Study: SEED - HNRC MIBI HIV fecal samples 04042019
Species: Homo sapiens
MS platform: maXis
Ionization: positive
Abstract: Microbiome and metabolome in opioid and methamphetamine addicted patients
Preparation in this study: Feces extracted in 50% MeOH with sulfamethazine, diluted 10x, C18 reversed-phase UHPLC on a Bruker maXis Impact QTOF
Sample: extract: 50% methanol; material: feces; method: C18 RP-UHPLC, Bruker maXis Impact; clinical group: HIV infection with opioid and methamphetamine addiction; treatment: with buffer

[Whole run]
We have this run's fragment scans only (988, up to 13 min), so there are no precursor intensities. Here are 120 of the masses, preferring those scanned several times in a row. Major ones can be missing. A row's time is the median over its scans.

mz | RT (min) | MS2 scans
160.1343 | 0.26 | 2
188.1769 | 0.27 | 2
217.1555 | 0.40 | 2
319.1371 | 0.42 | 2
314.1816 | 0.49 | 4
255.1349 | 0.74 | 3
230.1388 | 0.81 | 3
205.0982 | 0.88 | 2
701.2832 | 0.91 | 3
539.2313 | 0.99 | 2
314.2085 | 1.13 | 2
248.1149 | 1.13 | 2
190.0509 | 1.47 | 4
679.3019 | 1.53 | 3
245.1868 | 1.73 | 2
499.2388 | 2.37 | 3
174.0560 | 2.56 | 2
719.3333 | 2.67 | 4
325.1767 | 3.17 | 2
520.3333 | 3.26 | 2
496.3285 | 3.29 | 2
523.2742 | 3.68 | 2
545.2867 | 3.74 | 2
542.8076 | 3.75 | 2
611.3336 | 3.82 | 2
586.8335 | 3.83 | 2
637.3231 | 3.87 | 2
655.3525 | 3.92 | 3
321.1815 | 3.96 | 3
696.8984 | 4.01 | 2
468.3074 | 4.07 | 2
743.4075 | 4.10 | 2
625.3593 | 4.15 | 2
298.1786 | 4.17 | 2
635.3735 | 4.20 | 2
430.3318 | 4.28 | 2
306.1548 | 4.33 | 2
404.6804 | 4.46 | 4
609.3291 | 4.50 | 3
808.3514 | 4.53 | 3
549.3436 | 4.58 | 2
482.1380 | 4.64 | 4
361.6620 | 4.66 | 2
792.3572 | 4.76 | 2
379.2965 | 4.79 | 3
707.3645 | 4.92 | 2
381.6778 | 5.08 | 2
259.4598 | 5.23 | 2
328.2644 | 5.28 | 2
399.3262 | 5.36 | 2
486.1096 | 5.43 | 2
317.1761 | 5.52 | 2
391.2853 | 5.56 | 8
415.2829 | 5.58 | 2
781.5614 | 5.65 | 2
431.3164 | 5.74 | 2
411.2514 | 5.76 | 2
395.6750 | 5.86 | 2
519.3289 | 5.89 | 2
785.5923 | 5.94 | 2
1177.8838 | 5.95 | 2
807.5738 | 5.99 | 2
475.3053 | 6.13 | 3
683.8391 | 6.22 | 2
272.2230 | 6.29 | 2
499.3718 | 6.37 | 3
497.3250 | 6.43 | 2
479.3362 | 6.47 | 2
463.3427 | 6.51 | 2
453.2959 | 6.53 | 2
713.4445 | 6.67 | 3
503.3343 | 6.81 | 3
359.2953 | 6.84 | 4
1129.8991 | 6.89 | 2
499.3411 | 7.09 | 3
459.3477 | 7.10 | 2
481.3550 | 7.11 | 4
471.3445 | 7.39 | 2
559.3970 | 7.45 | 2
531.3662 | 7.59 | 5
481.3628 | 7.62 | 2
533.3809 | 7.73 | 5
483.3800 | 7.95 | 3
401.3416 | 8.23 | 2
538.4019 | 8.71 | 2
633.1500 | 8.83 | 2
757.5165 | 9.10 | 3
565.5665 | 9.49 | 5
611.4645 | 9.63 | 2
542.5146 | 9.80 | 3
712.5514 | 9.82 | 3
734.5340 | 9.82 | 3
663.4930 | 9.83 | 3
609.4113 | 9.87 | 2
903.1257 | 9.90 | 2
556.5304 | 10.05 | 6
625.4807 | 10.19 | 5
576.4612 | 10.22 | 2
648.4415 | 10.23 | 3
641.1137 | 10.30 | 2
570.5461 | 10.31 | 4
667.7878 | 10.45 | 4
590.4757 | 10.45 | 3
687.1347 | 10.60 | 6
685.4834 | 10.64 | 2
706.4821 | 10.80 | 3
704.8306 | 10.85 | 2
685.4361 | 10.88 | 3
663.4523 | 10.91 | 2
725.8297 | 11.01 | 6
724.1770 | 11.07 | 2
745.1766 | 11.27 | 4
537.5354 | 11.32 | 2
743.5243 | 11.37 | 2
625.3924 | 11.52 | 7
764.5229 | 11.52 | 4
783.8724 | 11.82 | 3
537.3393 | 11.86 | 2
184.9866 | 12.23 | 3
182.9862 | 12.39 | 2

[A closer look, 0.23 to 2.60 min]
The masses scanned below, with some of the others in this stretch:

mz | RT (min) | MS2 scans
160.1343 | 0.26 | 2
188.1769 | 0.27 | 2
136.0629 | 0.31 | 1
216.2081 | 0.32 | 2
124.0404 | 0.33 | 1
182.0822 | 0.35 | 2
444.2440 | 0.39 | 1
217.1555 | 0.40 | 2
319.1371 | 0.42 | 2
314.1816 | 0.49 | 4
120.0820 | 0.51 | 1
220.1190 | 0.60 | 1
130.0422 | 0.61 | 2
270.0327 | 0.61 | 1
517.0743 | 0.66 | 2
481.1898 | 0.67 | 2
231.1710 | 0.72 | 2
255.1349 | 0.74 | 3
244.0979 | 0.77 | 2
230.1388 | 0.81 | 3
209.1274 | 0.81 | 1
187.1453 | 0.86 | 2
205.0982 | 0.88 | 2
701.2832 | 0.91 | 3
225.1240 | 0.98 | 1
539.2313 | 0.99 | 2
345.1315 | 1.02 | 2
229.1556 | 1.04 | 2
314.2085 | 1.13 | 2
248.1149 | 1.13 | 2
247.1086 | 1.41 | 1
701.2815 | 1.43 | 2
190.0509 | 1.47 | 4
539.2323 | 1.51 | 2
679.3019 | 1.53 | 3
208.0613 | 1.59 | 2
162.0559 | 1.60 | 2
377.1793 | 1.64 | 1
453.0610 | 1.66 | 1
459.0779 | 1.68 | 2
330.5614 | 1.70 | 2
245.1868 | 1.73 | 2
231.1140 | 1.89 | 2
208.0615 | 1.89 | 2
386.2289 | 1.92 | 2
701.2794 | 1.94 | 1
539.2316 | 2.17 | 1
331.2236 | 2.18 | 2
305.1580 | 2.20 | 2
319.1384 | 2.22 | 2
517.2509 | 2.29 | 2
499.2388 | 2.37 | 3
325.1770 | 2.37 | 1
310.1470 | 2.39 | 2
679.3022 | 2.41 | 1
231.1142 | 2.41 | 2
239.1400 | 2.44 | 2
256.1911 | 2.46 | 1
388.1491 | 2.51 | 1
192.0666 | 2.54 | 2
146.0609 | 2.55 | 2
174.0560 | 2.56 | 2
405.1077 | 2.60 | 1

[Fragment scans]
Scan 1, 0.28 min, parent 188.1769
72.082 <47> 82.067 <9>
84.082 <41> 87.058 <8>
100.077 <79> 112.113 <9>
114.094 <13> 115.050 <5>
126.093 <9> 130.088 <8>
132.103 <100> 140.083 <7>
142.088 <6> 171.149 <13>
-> The ion is C9H22N3O+. (p = 1.00).
Fragment ions:
- 72.082: C4H10N+ loss of C5H12N2O
- 82.067: C5H8N+
- 84.082: C5H10N+ loss of C4H12N2O
- 100.077: C5H10NO+ loss of C4H12N2
- 112.113: C7H14N+ loss of C2H8N2O
- 171.149: C9H19N2O+ loss of NH3

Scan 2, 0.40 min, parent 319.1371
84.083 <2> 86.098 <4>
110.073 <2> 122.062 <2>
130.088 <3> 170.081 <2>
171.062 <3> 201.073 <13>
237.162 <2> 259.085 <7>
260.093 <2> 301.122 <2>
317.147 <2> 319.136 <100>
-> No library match. Formula: undetermined. Small ions: 86.098 C5H12N+.

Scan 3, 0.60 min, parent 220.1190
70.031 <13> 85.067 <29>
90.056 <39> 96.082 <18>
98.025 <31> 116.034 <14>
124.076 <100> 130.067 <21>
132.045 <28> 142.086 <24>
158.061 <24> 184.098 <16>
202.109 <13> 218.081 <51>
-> [M+H]+ of C9H17NO5; best candidate, uncertain: pantothenic acid, CC(C)(CO)C(O)C(=O)NCCC(=O)O. (p = 0.58).
Fragment ions:
- 70.031: C3H4NO+ loss of C6H14O4
- 90.056: C3H8NO2+ loss of C6H10O3
- 96.082: C6H10N+ loss of C3H8O5
- 98.025: C4H4NO2+
- 116.034: C4H6NO3+ loss of C5H12O2
- 124.076: C7H10NO+
- 130.067: C9H8N+
- 132.045: C8H6NO+
- 142.086: C7H12NO2+ loss of C2H6O3
- 184.098: C9H14NO3+ loss of 2 H2O
- 202.109: C9H16NO4+ loss of H2O
Structure candidates for C9H17NO5 [M+H]+, most likely first:
- pantothenic acid, CC(C)(CO)C(O)C(=O)NCCC(=O)O (0.58)
- 3-[(2,4-dihydroxy-4-methylpentanoyl)amino]propanoic acid, CC(C)(O)CC(O)C(=O)NCCC(=O)O (0.05)
- none of these (0.37)

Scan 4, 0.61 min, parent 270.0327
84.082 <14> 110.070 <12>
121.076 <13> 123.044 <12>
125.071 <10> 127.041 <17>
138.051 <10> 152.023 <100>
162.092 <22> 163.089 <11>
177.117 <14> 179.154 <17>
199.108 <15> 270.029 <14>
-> [M+Na]+ of C8H10FN3O3S; best candidate, uncertain: Emtricitabine, Nc1nc(=O)n(C2CSC(CO)O2)cc1F. (p = 0.58).
Fragment ions:
- 84.082: C5H10N+ loss of C3FN2NaO3S
- 125.071: C6H9N2O+ loss of C2HFNNaO2S
- 127.041: C6H7O3+ loss of C2H3FN3NaS
Structure candidates for C8H10FN3O3S [M+Na]+, most likely first:
- Emtricitabine, Nc1nc(=O)n(C2CSC(CO)O2)cc1F (0.58)
- none of these (0.42)

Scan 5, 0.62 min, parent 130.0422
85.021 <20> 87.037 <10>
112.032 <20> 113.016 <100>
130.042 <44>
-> Likely 5-Fluorocytosine, Nc1[nH]c(=O)ncc1F (C4H4FN3O, [M+H]+). (p = 0.74).
Fragment ions:
- 85.021: C3H2FN2+ loss of CH3NO
- 87.037: C3H4FN2+ loss of HNCO
- 112.032: C4H3FN3+ loss of H2O
- 113.016: C4H2FN2O+ loss of NH3
- 130.042: C4H5FN3O+ (precursor)
Structure candidates for C4H4FN3O [M+H]+, most likely first:
- 5-Fluorocytosine, Nc1[nH]c(=O)ncc1F (0.74)
- none of these (0.26)

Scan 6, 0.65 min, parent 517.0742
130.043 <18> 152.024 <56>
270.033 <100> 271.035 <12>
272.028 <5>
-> Appears at about the same time as scan 4, and the two masses fit one molecule, C8H10FN3O3S, as [M+Na]+ there and [2M+Na]+ here. That would make the ion C16H20F2N6NaO6S2+.

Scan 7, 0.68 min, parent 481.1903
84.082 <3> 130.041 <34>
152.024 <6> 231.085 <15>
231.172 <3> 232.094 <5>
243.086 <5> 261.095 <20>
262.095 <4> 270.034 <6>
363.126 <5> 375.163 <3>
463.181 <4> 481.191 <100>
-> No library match. Formula: undetermined. Precursor loses H2O to 463.181. Small ions: 84.082 C5H10N+.

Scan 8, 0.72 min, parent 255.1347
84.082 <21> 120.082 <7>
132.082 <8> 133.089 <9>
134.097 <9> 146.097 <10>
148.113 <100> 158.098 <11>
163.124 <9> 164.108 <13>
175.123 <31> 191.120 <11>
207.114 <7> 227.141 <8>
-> Likely formula C12H18N2O4 ([M+H]+, ion C12H19N2O4+). (p = 0.87).
Fragment ions:
- 84.082: C5H10N+ loss of C7H9NO4
- 120.082: C8H10N+ loss of C4H9NO4
- 132.082: C9H10N+ loss of C3H9NO4
- 134.097: C9H12N+ loss of C3H7NO4
- 146.097: C10H12N+ loss of C2H7NO4
- 148.113: C10H14N+ loss of C2H5NO4
- 158.098: C11H12N+
- 163.124: C10H15N2+ loss of C2H4O4
- 164.108: C10H14NO+ loss of C2H5NO3
- 175.123: C11H15N2+ loss of CH4O4
- 191.120: C11H15N2O+ loss of CH2O2 + H2O
- 207.114: C11H15N2O2+ loss of CH4O2
- 227.141: C11H19N2O3+ loss of CO

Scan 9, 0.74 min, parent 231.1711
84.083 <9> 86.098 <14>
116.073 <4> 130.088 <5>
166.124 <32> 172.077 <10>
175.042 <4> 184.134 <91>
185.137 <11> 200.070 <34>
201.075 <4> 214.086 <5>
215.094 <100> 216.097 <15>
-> The ion is C11H23N2O3+. This scan alone may not settle the call.

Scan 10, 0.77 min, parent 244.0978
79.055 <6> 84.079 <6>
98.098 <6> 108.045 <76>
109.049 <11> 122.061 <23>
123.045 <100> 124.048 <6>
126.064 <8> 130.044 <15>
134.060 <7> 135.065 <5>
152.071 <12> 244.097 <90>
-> Likely formula C14H13NO3 ([M+H]+, ion C14H14NO3+). (p = 0.78).
Fragment ions:
- 79.055: C6H7+ loss of C8H7NO3
- 108.045: C6H6NO+ loss of C8H8O2
- 122.061: C7H8NO+ loss of C7H6O2
- 123.045: C7H7O2+ loss of C7H7NO
- 134.060: C8H8NO+ loss of C6H6O2
- 152.071: C8H10NO2+ loss of C6H4O
- 244.097: C14H14NO3+ (precursor)

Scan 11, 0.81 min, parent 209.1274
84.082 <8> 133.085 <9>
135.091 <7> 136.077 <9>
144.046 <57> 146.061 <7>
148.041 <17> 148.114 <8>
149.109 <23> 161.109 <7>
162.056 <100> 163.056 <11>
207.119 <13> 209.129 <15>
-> The ion is C9H18N2NaO2+. This ion alone may not settle the call. Some main peaks are unassigned, so the spectrum may be mixed.

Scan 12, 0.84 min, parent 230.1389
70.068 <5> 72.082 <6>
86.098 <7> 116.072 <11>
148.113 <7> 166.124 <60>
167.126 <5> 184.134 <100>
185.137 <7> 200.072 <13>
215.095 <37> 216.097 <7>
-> Likely formula C11H19NO4 ([M+H]+, ion C11H20NO4+). (p = 0.92). Likely class: Carboxylic acids and derivatives. This scan alone may not settle the call.
Fragment ions:
- 72.082: C4H10N+ loss of C7H10O4
- 86.098: C5H12N+ loss of C6H8O4
- 116.072: C5H10NO2+ loss of C6H10O2
- 148.113: C10H14N+
- 166.124: C10H16NO+ loss of CH2O2 + H2O
- 184.134: C10H18NO2+ loss of CH2O2

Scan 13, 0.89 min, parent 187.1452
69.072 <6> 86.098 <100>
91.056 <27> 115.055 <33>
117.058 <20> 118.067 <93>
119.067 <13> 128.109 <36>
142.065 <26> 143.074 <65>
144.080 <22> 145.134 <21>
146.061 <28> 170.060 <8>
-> [M+H]+ of C9H18N2O2; best candidate, uncertain: N-(5-acetamidopentyl)acetamide, CC(=O)NCCCCCNC(C)=O. Some main peaks are unassigned, so the spectrum may be mixed.

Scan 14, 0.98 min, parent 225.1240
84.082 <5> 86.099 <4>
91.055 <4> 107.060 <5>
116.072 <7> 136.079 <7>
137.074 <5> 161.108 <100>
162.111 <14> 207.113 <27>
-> Likely formula C11H16N2O3 ([M+H]+, ion C11H17N2O3+). (p = 0.94).
Fragment ions:
- 84.082: C5H10N+ loss of C6H7NO3
- 91.055: C7H7+ loss of C4H10N2O3
- 107.060: C6H7N2+ loss of C5H10O3
- 116.072: C5H10NO2+ loss of C6H7NO
- 161.108: C10H13N2+ loss of CH2O2 + H2O
- 207.113: C11H15N2O2+ loss of H2O

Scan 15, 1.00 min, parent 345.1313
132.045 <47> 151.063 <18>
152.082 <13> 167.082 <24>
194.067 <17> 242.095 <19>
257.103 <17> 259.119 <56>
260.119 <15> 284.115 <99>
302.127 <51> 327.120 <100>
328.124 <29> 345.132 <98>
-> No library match. Candidate ion formulas, none certain: C14H21N2O8+, score 0.27. Precursor loses H2O to 327.120, HNCO to 302.127.

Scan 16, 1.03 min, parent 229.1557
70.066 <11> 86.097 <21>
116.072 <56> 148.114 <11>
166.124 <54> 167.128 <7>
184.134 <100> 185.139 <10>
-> Likely formula C11H20N2O3 ([M+H]+, ion C11H21N2O3+). (p = 0.86).
Fragment ions:
- 70.066: C4H8N+ loss of C7H13NO3
- 86.097: C5H12N+ loss of C6H9NO3
- 116.072: C5H10NO2+ loss of C6H11NO
- 148.114: C10H14N+
- 166.124: C10H16NO+ loss of CH5NO2
- 184.134: C10H18NO2+ loss of CH3NO

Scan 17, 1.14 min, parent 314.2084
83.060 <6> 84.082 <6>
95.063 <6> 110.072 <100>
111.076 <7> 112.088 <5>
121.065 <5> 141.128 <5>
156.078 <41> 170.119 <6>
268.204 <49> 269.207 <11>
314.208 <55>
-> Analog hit: a known compound | CCCCCC(CC)NC(Cc1cnc[nH]1)C(=O)O | [M+H]+ | delta +46.0055 | +CH2O2. Ion C15H28N3O4+, neutral C15H27N3O4. The formula is firmer than the structure.
Fragment ions:
- 83.060: C4H7N2+
- 110.072: C5H8N3+
- 112.088: C5H10N3+
- 156.078: C6H10N3O2+ loss of C9H18O2
- 268.204: C14H26N3O2+ loss of CH2O2
- 314.208: C15H28N3O4+ (precursor)

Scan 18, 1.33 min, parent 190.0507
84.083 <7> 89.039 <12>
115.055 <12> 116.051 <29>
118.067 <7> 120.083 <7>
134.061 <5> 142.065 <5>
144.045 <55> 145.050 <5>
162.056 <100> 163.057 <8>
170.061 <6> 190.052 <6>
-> [M+H]+ of C10H7NO3. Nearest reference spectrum Kynurenic acid, O=C(O)c1cc(O)c2ccccc2n1; the fit is partial, so an isomer is as likely. Ambiguous: 1-oxo-1,2-dihydroisoquinoline-3-carboxylic acid (O=C(O)c1cc2ccccc2c(=O)[nH]1) fits too.
Fragment ions:
- 89.039: C7H5+ loss of C3H3NO3
- 116.051: C8H6N+ loss of C2H2O3
- 134.061: C8H8NO+ loss of C2O2
- 144.045: C9H6NO+ loss of CH2O2
- 162.056: C9H8NO2+ loss of CO
- 190.052: C10H8NO3+ (precursor)

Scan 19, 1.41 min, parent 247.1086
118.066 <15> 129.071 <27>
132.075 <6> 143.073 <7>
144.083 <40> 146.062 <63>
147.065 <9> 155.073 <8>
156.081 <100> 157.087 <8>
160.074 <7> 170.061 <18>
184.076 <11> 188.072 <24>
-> Likely formula C13H14N2O3 ([M+H]+, ion C13H15N2O3+). (p = 0.96).
Fragment ions:
- 118.066: C8H8N+ loss of C5H7NO3
- 129.071: C10H9+ loss of C3H6N2O3
- 144.083: C10H10N+ loss of C3H5NO3
- 146.062: C9H8NO+ loss of C4H7NO2
- 155.073: C8H11O3+ loss of C5H4N2
- 156.081: C11H10N+ loss of C2H5NO3
- 170.061: C11H8NO+ loss of C2H7NO2
- 184.076: C12H10NO+ loss of CH5NO2
- 188.072: C11H10NO2+ loss of C2H5NO
Structure candidates for C13H14N2O3 [M+H]+, most likely first:
- O=C(O)C1Cc2c([nH]c3ccccc23)C(CO)N1 (0.38)
- 3-(2-acetyl-1H-indol-3-yl)-2-aminopropanoic acid, CC(=O)c1[nH]c2ccccc2c1CC(N)C(=O)O (0.04)
- 3-(3-acetylindol-3-yl)-2-aminopropanoic acid, CC(=O)C1(CC(N)C(=O)O)C=Nc2ccccc21 (0.03)
- none of these (0.55)

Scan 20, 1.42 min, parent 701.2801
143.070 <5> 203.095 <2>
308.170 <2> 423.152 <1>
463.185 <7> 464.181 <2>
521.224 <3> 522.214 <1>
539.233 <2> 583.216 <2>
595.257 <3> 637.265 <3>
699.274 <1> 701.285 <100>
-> Likely formula C27H50O19 ([M+Na]+, ion C27H50NaO19+). This ion alone may not settle the call. (p = 0.71).
Fragment ions:
- 203.095: C9H15O5+
- 463.185: C18H32NaO12+
- 521.224: C21H38NaO13+ loss of C6H12O6
- 539.233: C21H40NaO14+ loss of C6H10O5
- 583.216: C20H39O19+ loss of C7H11Na
- 595.257: C24H44NaO15+ loss of C3H6O4
- 637.265: C24H45O19+ loss of C3H5Na
- 701.285: C27H50NaO19+ (precursor)

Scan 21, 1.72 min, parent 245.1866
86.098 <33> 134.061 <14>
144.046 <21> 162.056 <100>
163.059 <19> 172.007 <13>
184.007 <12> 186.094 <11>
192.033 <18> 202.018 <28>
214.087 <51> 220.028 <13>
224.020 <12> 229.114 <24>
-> The ion is C12H25N2O3+. This scan alone may not settle the call. Some main peaks are unassigned, so the spectrum may be mixed.

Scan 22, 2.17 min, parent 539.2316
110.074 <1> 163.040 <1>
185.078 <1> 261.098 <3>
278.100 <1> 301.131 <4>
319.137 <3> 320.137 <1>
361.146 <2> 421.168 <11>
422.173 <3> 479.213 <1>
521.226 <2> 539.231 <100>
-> Tentative composition C21H40NaO14+. (p = 0.60).
Fragment ions:
- 163.040: C9H7O3+
- 301.131: C12H22NaO7+
- 319.137: C12H24NaO8+
- 421.168: C16H30NaO11+ loss of C5H10O3
- 479.213: C19H36NaO12+ loss of C2H4O2
- 521.226: C21H38NaO13+ loss of H2O
- 539.231: C21H40NaO14+ (precursor)

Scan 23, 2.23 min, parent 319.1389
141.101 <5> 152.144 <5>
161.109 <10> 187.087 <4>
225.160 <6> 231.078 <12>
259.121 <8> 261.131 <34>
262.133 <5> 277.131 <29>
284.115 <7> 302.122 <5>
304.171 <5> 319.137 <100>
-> Tentative composition C12H24NaO8+. This scan alone may not settle the call.

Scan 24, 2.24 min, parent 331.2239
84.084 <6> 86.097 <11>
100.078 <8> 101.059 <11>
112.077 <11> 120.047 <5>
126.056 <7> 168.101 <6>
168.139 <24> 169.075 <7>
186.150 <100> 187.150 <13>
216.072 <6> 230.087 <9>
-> Likely formula C16H30N2O5 ([M+H]+, ion C16H31N2O5+). (p = 0.95).
Fragment ions:
- 86.097: C5H12N+
- 100.078: C5H10NO+
- 101.059: C5H9O2+
- 112.077: C6H10NO+
- 126.056: C6H8NO2+
- 168.139: C10H18NO+ loss of C6H13NO4
- 186.150: C10H20NO2+ loss of C6H11NO3
- 187.150: C14H19+

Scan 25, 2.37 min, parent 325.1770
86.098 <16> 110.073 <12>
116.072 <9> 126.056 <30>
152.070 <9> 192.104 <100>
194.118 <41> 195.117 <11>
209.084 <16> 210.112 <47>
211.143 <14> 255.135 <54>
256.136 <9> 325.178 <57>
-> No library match. Candidate ion formulas, none certain: C16H25N2O5+, score 0.85. If right, neutral C16H24N2O5, [M+H]+. If C16H25N2O5+: fragments: 255.135 C12H19N2O4+, 210.112 C11H16NO3+, 195.117 C15H15+, 194.118 C11H16NO2+, 192.104 C11H14NO2+, 126.056 C6H8NO2+, 116.072 C5H10NO2+, 86.098 C5H12N+.

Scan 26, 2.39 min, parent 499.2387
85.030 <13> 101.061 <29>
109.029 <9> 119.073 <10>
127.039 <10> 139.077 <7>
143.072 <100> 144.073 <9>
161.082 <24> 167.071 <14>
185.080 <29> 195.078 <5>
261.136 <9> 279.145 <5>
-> Likely formula C21H38O13 ([M+H]+, ion C21H39O13+). (p = 0.83).
Fragment ions:
- 85.030: C4H5O2+
- 101.061: C5H9O2+
- 109.029: C6H5O2+
- 119.073: C5H11O3+
- 127.039: C6H7O3+
- 139.077: C8H11O2+
- 143.072: C7H11O3+
- 161.082: C7H13O4+
- 167.071: C9H11O3+
- 261.136: C12H21O6+
- 279.145: C12H23O7+

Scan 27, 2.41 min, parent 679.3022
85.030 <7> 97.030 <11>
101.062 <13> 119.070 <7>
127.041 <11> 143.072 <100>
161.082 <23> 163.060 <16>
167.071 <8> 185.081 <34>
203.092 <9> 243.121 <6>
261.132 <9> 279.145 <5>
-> Likely formula C27H50O19 ([M+H]+, ion C27H51O19+). This scan alone may not settle the call. (p = 0.74).
Fragment ions:
- 85.030: C4H5O2+
- 97.030: C5H5O2+
- 101.062: C5H9O2+
- 119.070: C5H11O3+
- 127.041: C6H7O3+
- 143.072: C7H11O3+
- 161.082: C7H13O4+
- 163.060: C6H11O5+
- 167.071: C9H11O3+
- 185.081: C9H13O4+
- 203.092: C9H15O5+
- 243.121: C19H15+
- 261.132: C19H17O+
- 279.145: C12H23O7+

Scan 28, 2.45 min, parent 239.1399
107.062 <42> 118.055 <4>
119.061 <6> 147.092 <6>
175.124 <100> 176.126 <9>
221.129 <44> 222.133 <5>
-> Likely formula C12H18N2O3 ([M+H]+, ion C12H19N2O3+). (p = 0.92).
Fragment ions:
- 107.062: C6H7N2+ loss of C6H12O3
- 119.061: C7H7N2+ loss of C5H12O3
- 147.092: C9H11N2+ loss of C3H8O3
- 175.124: C11H15N2+ loss of CH2O2 + H2O
- 221.129: C12H17N2O2+ loss of H2O

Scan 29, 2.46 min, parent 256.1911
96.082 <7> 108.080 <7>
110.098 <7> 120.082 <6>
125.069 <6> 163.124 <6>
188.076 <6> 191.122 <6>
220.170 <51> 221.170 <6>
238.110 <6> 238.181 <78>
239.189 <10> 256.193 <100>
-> Likely formula C14H25NO3 ([M+H]+, ion C14H26NO3+). This scan alone may not settle the call. (p = 0.83).
Fragment ions:
- 96.082: C6H10N+ loss of C8H16O3
- 108.080: C7H10N+ loss of C7H16O3
- 110.098: C7H12N+ loss of C7H14O3
- 120.082: C8H10N+
- 220.170: C14H22NO+ loss of 2 H2O
- 238.181: C14H24NO2+ loss of H2O
- 256.193: C14H26NO3+ (precursor)

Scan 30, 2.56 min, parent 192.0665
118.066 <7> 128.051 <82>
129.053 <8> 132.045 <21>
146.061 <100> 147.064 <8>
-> Neutral formula C10H9NO3 ([M+H]+); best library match (2-oxo-2,3-dihydro-1H-indol-3-yl)acetic acid, SMILES O=C(O)CC1C(O)=Nc2ccccc21. The spectrum does not separate it from 2-oxo-1,2,3,4-tetrahydroquinoline-4-carboxylic acid (O=C1CC(C(=O)O)c2ccccc2N1).
Fragment ions:
- 118.066: C8H8N+ loss of C2H2O3
- 128.051: C9H6N+ loss of CH2O2 + H2O
- 132.045: C8H6NO+ loss of C2H4O2
- 146.061: C9H8NO+ loss of CH2O2

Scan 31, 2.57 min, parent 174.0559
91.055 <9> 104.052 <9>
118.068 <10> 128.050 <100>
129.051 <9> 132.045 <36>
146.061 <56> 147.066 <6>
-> Comes out with scan 30, and together they fit one molecule, C10H9NO3, as [M+H]+ there and [M+H-H2O]+ here. The ion is then C10H8NO2+.
Fragment ions:
- 91.055: C7H7+ loss of C3HNO2
- 104.052: C7H6N+ loss of C3H2O2
- 128.050: C9H6N+ loss of CH2O2
- 132.045: C8H6NO+ loss of C2H2O
- 146.061: C9H8NO+ loss of CO

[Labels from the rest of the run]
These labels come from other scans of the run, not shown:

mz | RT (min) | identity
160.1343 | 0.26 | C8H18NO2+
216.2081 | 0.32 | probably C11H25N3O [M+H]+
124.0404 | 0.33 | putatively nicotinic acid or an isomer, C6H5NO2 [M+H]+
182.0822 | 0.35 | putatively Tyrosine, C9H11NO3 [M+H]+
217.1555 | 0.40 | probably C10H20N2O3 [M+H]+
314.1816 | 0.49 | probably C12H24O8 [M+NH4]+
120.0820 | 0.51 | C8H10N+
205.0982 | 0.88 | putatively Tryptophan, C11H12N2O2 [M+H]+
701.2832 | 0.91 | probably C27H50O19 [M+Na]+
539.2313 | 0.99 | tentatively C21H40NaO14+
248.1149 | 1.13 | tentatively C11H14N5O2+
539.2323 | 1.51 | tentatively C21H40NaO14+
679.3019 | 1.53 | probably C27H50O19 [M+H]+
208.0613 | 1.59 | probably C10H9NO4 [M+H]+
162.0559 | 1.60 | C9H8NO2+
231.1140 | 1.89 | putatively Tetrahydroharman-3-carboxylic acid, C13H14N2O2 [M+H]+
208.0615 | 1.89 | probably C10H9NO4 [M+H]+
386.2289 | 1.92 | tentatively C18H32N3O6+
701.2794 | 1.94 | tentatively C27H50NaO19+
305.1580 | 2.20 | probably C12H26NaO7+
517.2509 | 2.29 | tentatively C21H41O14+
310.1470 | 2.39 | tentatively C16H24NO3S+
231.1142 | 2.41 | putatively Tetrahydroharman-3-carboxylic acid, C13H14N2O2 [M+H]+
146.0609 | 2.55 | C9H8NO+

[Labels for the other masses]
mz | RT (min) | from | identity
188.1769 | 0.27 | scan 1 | C9H22N3O+
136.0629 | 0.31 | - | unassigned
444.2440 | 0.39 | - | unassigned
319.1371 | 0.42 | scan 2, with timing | probably [M+Na]+ of the molecule that gives 314.1816 (C12H24O8)
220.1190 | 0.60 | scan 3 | tentatively pantothenic acid, C9H17NO5 [M+H]+
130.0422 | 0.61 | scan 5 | likely 5-Fluorocytosine, C4H4FN3O [M+H]+
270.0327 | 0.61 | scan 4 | tentatively Emtricitabine, C8H10FN3O3S [M+Na]+
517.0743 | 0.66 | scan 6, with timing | probably [2M+Na]+ of the molecule that gives 270.0327 (tentatively Emtricitabine)
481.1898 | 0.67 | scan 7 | unassigned
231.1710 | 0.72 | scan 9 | probably C11H23N2O3+
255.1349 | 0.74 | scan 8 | probably C12H18N2O4 [M+H]+
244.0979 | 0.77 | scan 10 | probably C14H13NO3 [M+H]+
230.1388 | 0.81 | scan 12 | probably C11H19NO4 [M+H]+
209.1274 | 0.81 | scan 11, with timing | probably [M+Na]+ of the molecule that gives 187.1453 (tentatively N-(5-acetamidopentyl)acetamide)
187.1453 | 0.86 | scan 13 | tentatively N-(5-acetamidopentyl)acetamide, C9H18N2O2 [M+H]+ (the spectrum may be mixed)
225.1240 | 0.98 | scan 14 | probably C11H16N2O3 [M+H]+
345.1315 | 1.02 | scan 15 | unassigned
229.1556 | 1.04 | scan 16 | probably C11H20N2O3 [M+H]+
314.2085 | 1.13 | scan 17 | probably C15H27N3O4 [M+H]+
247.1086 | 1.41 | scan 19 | probably C13H14N2O3 [M+H]+
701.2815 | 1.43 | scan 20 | probably C27H50O19 [M+Na]+
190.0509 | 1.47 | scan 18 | tentatively Kynurenic acid or an isomer, C10H7NO3 [M+H]+
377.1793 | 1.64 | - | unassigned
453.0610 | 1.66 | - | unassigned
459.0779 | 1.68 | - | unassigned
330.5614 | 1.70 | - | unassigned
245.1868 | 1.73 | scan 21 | probably C12H25N2O3+ (the spectrum may be mixed)
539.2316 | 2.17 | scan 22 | tentatively C21H40NaO14+
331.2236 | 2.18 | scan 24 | probably C16H30N2O5 [M+H]+
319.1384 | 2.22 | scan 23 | tentatively C12H24NaO8+
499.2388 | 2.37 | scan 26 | probably C21H38O13 [M+H]+
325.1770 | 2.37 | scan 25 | unassigned
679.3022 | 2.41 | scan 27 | probably C27H50O19 [M+H]+
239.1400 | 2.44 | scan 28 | probably C12H18N2O3 [M+H]+
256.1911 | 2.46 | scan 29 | probably C14H25NO3 [M+H]+
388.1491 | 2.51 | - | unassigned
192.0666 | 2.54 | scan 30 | putatively (2-oxo-2,3-dihydro-1H-indol-3-yl)acetic acid or an isomer, C10H9NO3 [M+H]+
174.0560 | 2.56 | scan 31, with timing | probably [M+H-H2O]+ of the molecule that gives 192.0666 (putatively (2-oxo-2,3-dihydro-1H-indol-3-yl)acetic acid or an isomer)
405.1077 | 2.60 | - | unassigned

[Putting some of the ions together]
- At 0.49 min, 2 masses probably come from one molecule, C12H24O8: 314.1816 [M+NH4]+ and 319.1371 [M+Na]+.
- At 0.61 min, 2 masses probably come from one molecule, tentatively Emtricitabine (C8H10FN3O3S): 270.0327 [M+Na]+ and 517.0743 [2M+Na]+.
- At 0.86 min, 2 masses probably come from one molecule, tentatively N-(5-acetamidopentyl)acetamide (C9H18N2O2): 187.1453 [M+H]+ and 209.1274 [M+Na]+.
- At 2.54 min, 2 masses probably come from one molecule, putatively (2-oxo-2,3-dihydro-1H-indol-3-yl)acetic acid or an isomer (C10H9NO3): 192.0666 [M+H]+ and 174.0560 [M+H-H2O]+.